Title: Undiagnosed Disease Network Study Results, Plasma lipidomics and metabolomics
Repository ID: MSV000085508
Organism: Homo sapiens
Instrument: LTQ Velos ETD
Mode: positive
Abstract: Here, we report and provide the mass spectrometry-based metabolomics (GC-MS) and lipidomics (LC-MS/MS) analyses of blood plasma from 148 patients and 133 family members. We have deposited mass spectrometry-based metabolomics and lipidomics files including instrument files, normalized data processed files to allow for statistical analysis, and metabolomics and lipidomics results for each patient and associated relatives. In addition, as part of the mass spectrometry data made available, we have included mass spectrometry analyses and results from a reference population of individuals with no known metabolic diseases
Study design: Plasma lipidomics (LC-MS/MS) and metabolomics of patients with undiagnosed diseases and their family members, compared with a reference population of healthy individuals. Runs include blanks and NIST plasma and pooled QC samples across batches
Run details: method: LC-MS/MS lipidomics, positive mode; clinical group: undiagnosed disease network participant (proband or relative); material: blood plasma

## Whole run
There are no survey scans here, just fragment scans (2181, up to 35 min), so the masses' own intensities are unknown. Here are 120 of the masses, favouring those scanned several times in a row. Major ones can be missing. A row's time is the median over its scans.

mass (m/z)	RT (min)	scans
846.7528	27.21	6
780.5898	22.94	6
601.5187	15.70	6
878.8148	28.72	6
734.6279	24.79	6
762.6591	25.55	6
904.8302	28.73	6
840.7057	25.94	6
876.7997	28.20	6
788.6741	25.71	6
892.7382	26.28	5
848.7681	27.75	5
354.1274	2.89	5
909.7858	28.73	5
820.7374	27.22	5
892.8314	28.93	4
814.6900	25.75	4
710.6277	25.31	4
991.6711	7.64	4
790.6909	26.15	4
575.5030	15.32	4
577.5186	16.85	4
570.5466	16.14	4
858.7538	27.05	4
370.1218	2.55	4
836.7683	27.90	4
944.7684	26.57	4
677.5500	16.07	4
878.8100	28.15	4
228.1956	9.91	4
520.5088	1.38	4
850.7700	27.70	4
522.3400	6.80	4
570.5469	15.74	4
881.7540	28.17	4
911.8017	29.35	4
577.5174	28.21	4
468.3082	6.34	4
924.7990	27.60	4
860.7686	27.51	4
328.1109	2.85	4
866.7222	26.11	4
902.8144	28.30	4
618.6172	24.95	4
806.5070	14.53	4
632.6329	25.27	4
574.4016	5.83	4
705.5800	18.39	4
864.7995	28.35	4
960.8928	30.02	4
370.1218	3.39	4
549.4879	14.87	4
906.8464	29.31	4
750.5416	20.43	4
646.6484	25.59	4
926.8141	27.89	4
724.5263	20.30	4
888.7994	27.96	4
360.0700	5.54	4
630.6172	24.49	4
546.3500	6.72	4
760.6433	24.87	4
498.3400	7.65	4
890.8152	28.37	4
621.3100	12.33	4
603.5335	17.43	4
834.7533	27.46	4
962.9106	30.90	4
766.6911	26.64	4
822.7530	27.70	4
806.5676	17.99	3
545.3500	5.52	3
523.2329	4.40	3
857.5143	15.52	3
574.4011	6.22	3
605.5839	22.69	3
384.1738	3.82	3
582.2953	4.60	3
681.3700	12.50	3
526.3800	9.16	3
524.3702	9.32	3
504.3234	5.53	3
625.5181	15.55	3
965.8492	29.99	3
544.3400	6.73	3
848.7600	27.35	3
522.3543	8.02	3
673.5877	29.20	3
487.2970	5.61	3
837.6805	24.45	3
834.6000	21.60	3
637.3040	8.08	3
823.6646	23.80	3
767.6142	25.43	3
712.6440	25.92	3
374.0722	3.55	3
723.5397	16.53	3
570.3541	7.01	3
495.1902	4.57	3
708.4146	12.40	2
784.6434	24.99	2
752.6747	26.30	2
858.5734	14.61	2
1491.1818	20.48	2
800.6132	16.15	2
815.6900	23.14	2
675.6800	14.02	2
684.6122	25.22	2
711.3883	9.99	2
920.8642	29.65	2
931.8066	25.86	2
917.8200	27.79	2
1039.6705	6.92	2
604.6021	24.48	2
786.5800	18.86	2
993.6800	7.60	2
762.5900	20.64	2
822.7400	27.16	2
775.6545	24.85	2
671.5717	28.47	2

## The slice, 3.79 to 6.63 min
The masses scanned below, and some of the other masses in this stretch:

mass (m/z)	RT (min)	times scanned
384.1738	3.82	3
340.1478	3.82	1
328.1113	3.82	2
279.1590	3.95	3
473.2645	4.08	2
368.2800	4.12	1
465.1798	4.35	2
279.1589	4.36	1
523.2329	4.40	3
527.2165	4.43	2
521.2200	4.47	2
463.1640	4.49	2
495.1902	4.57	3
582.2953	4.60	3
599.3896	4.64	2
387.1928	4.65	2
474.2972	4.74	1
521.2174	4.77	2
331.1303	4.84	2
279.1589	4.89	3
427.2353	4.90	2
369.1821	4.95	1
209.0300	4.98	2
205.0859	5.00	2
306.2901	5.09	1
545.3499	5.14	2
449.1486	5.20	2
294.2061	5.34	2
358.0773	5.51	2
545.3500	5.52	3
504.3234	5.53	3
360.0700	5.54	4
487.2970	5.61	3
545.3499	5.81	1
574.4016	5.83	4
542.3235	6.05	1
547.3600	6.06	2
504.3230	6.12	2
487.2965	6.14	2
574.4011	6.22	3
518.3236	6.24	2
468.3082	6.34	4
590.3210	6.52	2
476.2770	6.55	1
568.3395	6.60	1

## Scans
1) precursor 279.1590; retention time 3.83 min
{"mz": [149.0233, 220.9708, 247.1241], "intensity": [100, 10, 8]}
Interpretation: Likely formula C16H22O4 ([M+H]+, ion C16H23O4+). (p = 0.77).
Ranked candidates for C16H22O4 [M+H]+: Dibutyl phthalate, CCCCOC(=O)c1ccccc1C(=O)OCCCC, p=0.27; Diisobutyl phthalate, CC(C)COC(=O)c1ccccc1C(=O)OCC(C)C, p=0.07; Octyl hydrogen phthalate, CCCCCCCCOC(=O)c1ccccc1C(=O)O, p=0.06; other, p=0.60
Peak formulas, by exact mass: 149.0233 C8H5O3+

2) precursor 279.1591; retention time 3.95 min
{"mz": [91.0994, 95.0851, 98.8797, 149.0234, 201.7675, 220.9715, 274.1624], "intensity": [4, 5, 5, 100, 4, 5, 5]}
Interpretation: Likely formula C16H22O4 ([M+H]+, ion C16H23O4+). (p = 0.94).
Peak formulas, by exact mass: 149.0234 C8H5O3+; 95.0851 C7H11+

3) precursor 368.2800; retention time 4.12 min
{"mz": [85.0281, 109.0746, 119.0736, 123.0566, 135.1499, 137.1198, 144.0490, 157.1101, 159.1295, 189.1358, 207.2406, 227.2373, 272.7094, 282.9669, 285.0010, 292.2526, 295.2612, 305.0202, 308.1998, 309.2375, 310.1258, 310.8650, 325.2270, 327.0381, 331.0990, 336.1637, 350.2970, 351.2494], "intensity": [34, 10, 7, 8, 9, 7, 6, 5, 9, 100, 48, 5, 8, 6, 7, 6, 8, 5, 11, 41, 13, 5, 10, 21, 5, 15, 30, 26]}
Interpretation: Best ion formula, uncertain: C21H38NO4+. A better scan would help confirm this.

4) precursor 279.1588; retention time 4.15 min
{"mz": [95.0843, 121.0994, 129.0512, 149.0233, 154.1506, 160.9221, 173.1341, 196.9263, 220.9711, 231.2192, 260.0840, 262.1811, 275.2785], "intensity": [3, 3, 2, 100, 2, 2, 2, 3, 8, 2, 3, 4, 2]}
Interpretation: Likely formula C16H22O4 ([M+H]+, ion C16H23O4+). (p = 0.95).
Peak formulas, by exact mass: 149.0233 C8H5O3+

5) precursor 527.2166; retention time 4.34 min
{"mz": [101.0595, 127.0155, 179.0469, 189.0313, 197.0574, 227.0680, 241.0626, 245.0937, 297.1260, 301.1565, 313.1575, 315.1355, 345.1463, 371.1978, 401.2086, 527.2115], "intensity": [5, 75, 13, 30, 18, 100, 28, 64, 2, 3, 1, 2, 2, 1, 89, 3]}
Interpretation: Likely formula C22H40O10P2 ([M+H]+, ion C22H41O10P2+). (p = 0.81).
Ranked candidates for C22H40O10P2 [M+H]+: COP(=O)(OC)OCC(CO)(CO)COP(=O)(OC)Oc1ccc(C(C)(C)C)cc1C(C)(C)C (in silico), p=0.14; other, p=0.86
Peak formulas, by exact mass: 527.2115 C22H41O10P2+ precursor; 401.2086 C20H34O6P+; 245.0937 C11H18O4P+; 241.0626 C11H14O4P+; 227.0680 C7H16O6P+; 197.0574 C6H14O5P+; 189.0313 C7H10O4P+; 179.0469 C6H12O4P+; 127.0155 C2H8O4P+; 101.0595 C5H9O2+

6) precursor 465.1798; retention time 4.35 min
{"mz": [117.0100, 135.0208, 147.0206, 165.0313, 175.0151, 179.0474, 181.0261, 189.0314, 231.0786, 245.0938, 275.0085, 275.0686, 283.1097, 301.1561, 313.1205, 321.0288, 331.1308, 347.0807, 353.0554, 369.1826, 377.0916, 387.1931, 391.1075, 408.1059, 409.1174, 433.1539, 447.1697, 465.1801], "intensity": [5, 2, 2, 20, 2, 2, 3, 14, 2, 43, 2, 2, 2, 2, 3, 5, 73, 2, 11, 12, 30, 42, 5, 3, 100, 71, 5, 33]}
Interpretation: Precursor loses CH4O to 433.1539, C4H8 to 409.1174. Formula candidates: C20H35O8P2+ 0.55. If right, neutral C20H34O8P2, [M+H]+. If C20H35O8P2+: peaks explained: 447.1697 C20H33O7P2+, 433.1539 C19H31O7P2+, 409.1174 C16H27O8P2+, 391.1075 C16H25O7P2+, 377.0916 C15H23O7P2+, 369.1826 C19H30O5P+, 353.0554 C12H19O8P2+, 321.0288 C11H15O7P2+, 245.0938 C11H18O4P+, 189.0314 C7H10O4P+, 165.0313 C5H10O4P+. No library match.

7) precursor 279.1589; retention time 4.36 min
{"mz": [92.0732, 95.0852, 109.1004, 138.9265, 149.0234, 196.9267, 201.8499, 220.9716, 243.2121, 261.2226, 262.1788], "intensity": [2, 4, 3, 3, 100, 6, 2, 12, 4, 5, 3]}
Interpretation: Likely formula C16H22O4 ([M+H]+, ion C16H23O4+). (p = 0.95).
Peak formulas, by exact mass: 149.0234 C8H5O3+

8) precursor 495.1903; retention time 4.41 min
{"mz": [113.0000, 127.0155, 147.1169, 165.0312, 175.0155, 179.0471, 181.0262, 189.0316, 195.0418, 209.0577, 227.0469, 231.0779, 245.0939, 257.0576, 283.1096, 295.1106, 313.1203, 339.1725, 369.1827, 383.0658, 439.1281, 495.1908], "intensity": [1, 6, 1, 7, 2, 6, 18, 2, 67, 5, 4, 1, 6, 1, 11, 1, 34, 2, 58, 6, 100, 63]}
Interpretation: Precursor loses C4H8 to 439.1281. Formula candidates: C21H37O9P2+ 0.78. If right, neutral C21H36O9P2, [M+H]+. If C21H37O9P2+: peaks explained: 439.1281 C17H29O9P2+, 383.0658 C13H21O9P2+, 369.1827 C19H30O5P+, 313.1203 C15H22O5P+, 283.1096 C14H20O4P+, 245.0939 C11H18O4P+, 209.0577 C7H14O5P+, 195.0418 C6H12O5P+, 181.0262 C5H10O5P+, 179.0471 C6H12O4P+, 165.0312 C5H10O4P+, 127.0155 C2H8O4P+. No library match.

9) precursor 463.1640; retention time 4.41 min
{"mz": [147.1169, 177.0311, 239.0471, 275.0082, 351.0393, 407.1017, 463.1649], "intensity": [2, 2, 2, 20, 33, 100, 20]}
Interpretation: Precursor loses C4H8 to 407.1017. Formula candidates: C20H33O8P2+ 0.42. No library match.

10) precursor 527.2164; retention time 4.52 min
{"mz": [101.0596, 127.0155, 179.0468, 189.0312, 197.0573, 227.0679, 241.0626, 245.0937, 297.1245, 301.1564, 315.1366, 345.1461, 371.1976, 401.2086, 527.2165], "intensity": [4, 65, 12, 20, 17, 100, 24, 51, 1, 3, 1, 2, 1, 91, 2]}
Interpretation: Likely formula C22H40O10P2 ([M+H]+, ion C22H41O10P2+). (p = 0.81).
Ranked candidates for C22H40O10P2 [M+H]+: COP(=O)(OC)OCC(CO)(CO)COP(=O)(OC)Oc1ccc(C(C)(C)C)cc1C(C)(C)C (in silico), p=0.14; other, p=0.86
Peak formulas, by exact mass: 527.2165 C22H41O10P2+ precursor; 401.2086 C20H34O6P+; 245.0937 C11H18O4P+; 241.0626 C11H14O4P+; 227.0679 C7H16O6P+; 197.0573 C6H14O5P+; 189.0312 C7H10O4P+; 179.0468 C6H12O4P+; 127.0155 C2H8O4P+; 101.0596 C5H9O2+

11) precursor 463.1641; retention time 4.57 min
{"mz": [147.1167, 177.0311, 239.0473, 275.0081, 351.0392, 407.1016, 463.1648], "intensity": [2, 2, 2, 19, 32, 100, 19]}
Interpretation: Precursor loses C4H8 to 407.1016. Formula candidates: C20H33O8P2+ 0.42. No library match.

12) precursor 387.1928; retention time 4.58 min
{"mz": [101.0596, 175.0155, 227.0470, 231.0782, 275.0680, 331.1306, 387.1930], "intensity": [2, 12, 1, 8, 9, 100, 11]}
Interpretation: Precursor loses C4H8 to 331.1306. Formula candidates: C19H32O6P+ 0.50. If right, neutral C19H31O6P, [M+H]+. If C19H32O6P+: assigned ions: 331.1306 C15H24O6P+, 275.0680 C11H16O6P+, 231.0782 C10H16O4P+, 175.0155 C6H8O4P+. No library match.

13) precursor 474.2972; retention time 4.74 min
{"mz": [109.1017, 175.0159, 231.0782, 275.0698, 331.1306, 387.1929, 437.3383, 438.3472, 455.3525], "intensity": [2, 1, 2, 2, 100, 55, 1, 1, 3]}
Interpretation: Formula candidates: C24H45NO6P+ 0.66. If right, neutral C24H44NO6P, [M+H]+. If C24H45NO6P+: assigned product ions: 387.1929 C19H32O6P+, 331.1306 C15H24O6P+. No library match.

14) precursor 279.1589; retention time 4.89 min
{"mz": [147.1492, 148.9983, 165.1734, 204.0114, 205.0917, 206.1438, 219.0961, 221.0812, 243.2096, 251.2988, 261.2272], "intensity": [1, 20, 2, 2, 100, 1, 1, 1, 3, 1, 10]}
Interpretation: Best ion formula, uncertain: C16H23O4+. A better scan would help confirm this. Much of the strong signal is not assigned to this ion.

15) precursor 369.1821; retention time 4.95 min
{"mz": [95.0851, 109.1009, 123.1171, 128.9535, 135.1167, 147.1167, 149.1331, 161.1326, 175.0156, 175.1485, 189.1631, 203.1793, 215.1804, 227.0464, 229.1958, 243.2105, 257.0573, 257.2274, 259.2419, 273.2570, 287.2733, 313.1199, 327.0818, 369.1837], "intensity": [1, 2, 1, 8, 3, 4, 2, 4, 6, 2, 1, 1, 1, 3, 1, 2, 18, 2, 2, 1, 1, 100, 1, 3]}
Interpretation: Best ion formula, uncertain: C21H25N2O4+. A better scan would help confirm this.

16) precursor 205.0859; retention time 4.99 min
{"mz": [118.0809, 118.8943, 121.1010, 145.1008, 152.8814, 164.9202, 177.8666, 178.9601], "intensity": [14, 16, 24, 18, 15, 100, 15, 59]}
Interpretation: Likely inorganic or metal-containing ion. A better scan would help confirm this. (p = 0.78)

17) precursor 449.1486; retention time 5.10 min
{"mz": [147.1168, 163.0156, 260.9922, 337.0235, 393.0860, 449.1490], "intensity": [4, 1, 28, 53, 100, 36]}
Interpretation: Precursor loses C4H8 to 393.0860. Formula candidates: C19H31O8P2+ 0.34. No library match.

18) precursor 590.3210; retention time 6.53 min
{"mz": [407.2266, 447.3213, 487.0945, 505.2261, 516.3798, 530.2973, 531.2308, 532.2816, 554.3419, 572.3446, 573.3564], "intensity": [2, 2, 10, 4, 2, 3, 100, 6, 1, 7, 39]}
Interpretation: Best ion formula, uncertain: C30H50NNaO7P+. A better scan would help confirm this.

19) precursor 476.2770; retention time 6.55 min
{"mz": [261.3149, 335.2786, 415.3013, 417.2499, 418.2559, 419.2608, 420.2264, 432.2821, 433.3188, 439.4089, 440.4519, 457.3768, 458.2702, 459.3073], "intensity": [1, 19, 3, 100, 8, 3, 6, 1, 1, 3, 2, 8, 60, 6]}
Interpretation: Best ion formula, uncertain: C23H43NO7P+. A better scan would help confirm this.

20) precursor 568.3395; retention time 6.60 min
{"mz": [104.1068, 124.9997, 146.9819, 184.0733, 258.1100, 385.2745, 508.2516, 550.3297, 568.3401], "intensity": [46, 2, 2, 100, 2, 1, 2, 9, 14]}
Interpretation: Probably LPC 22:6, C30H50NO7P, as [M+H]+. (p = 0.84).
Peak formulas, by exact mass: 568.3401 C30H51NO7P+ precursor; 550.3297 C30H49NO6P+ (loss of H2O); 184.0733 C5H15NO4P+; 104.1068 C5H14NO+

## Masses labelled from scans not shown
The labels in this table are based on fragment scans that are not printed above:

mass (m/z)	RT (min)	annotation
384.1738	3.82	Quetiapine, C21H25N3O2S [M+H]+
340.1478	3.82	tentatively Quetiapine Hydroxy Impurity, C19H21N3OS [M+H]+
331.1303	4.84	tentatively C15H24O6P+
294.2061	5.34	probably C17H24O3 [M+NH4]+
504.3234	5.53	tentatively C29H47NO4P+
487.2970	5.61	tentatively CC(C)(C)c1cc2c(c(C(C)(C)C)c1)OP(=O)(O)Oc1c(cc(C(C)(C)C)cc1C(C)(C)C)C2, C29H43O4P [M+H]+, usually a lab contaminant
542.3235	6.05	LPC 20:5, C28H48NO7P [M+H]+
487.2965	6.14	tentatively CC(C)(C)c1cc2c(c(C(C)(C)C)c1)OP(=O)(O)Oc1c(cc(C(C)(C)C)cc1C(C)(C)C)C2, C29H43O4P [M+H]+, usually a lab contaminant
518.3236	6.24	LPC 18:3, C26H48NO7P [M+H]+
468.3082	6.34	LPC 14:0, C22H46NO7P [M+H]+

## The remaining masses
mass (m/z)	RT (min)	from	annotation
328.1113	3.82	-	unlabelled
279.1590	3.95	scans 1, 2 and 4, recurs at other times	probably C16H22O4 [M+H]+ (perhaps background, or a peak's tail)
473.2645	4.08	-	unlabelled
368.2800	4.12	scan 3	tentatively C21H38NO4+
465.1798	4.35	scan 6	unlabelled
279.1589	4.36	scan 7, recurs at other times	probably C16H22O4 [M+H]+ (perhaps background, or a peak's tail)
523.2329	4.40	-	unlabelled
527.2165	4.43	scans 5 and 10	probably C22H40O10P2 [M+H]+
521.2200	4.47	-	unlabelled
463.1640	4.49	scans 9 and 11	unlabelled
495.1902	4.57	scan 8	unlabelled
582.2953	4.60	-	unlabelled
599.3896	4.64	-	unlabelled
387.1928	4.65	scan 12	unlabelled
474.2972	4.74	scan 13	unlabelled
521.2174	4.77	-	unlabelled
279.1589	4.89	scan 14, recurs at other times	tentatively C16H23O4+ (the spectrum may be mixed) (perhaps background, or a peak's tail)
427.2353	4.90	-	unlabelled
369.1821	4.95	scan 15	tentatively C21H25N2O4+
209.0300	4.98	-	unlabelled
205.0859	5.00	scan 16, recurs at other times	probably an inorganic or metal-containing ion (perhaps background, or a peak's tail)
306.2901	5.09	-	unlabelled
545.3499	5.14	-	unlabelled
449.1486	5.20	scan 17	unlabelled
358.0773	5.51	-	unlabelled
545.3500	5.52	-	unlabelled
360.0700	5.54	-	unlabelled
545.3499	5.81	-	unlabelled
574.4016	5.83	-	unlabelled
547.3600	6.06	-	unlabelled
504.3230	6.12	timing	probably [M+NH4]+ of the molecule that gives 487.2965 (C29H43O4P), usually a lab contaminant
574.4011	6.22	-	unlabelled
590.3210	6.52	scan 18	tentatively C30H50NNaO7P+
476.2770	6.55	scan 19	tentatively C23H43NO7P+
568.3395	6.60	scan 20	likely LPC 22:6, C30H50NO7P [M+H]+

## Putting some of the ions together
- At 6.14 min, 2 masses probably come from one molecule, tentatively CC(C)(C)c1cc2c(c(C(C)(C)C)c1)OP(=O)(O)Oc1c(cc(C(C)(C)C)cc1C(C)(C)C)C2 (C29H43O4P), usually a lab contaminant: 487.2965 [M+H]+ and 504.3230 [M+NH4]+.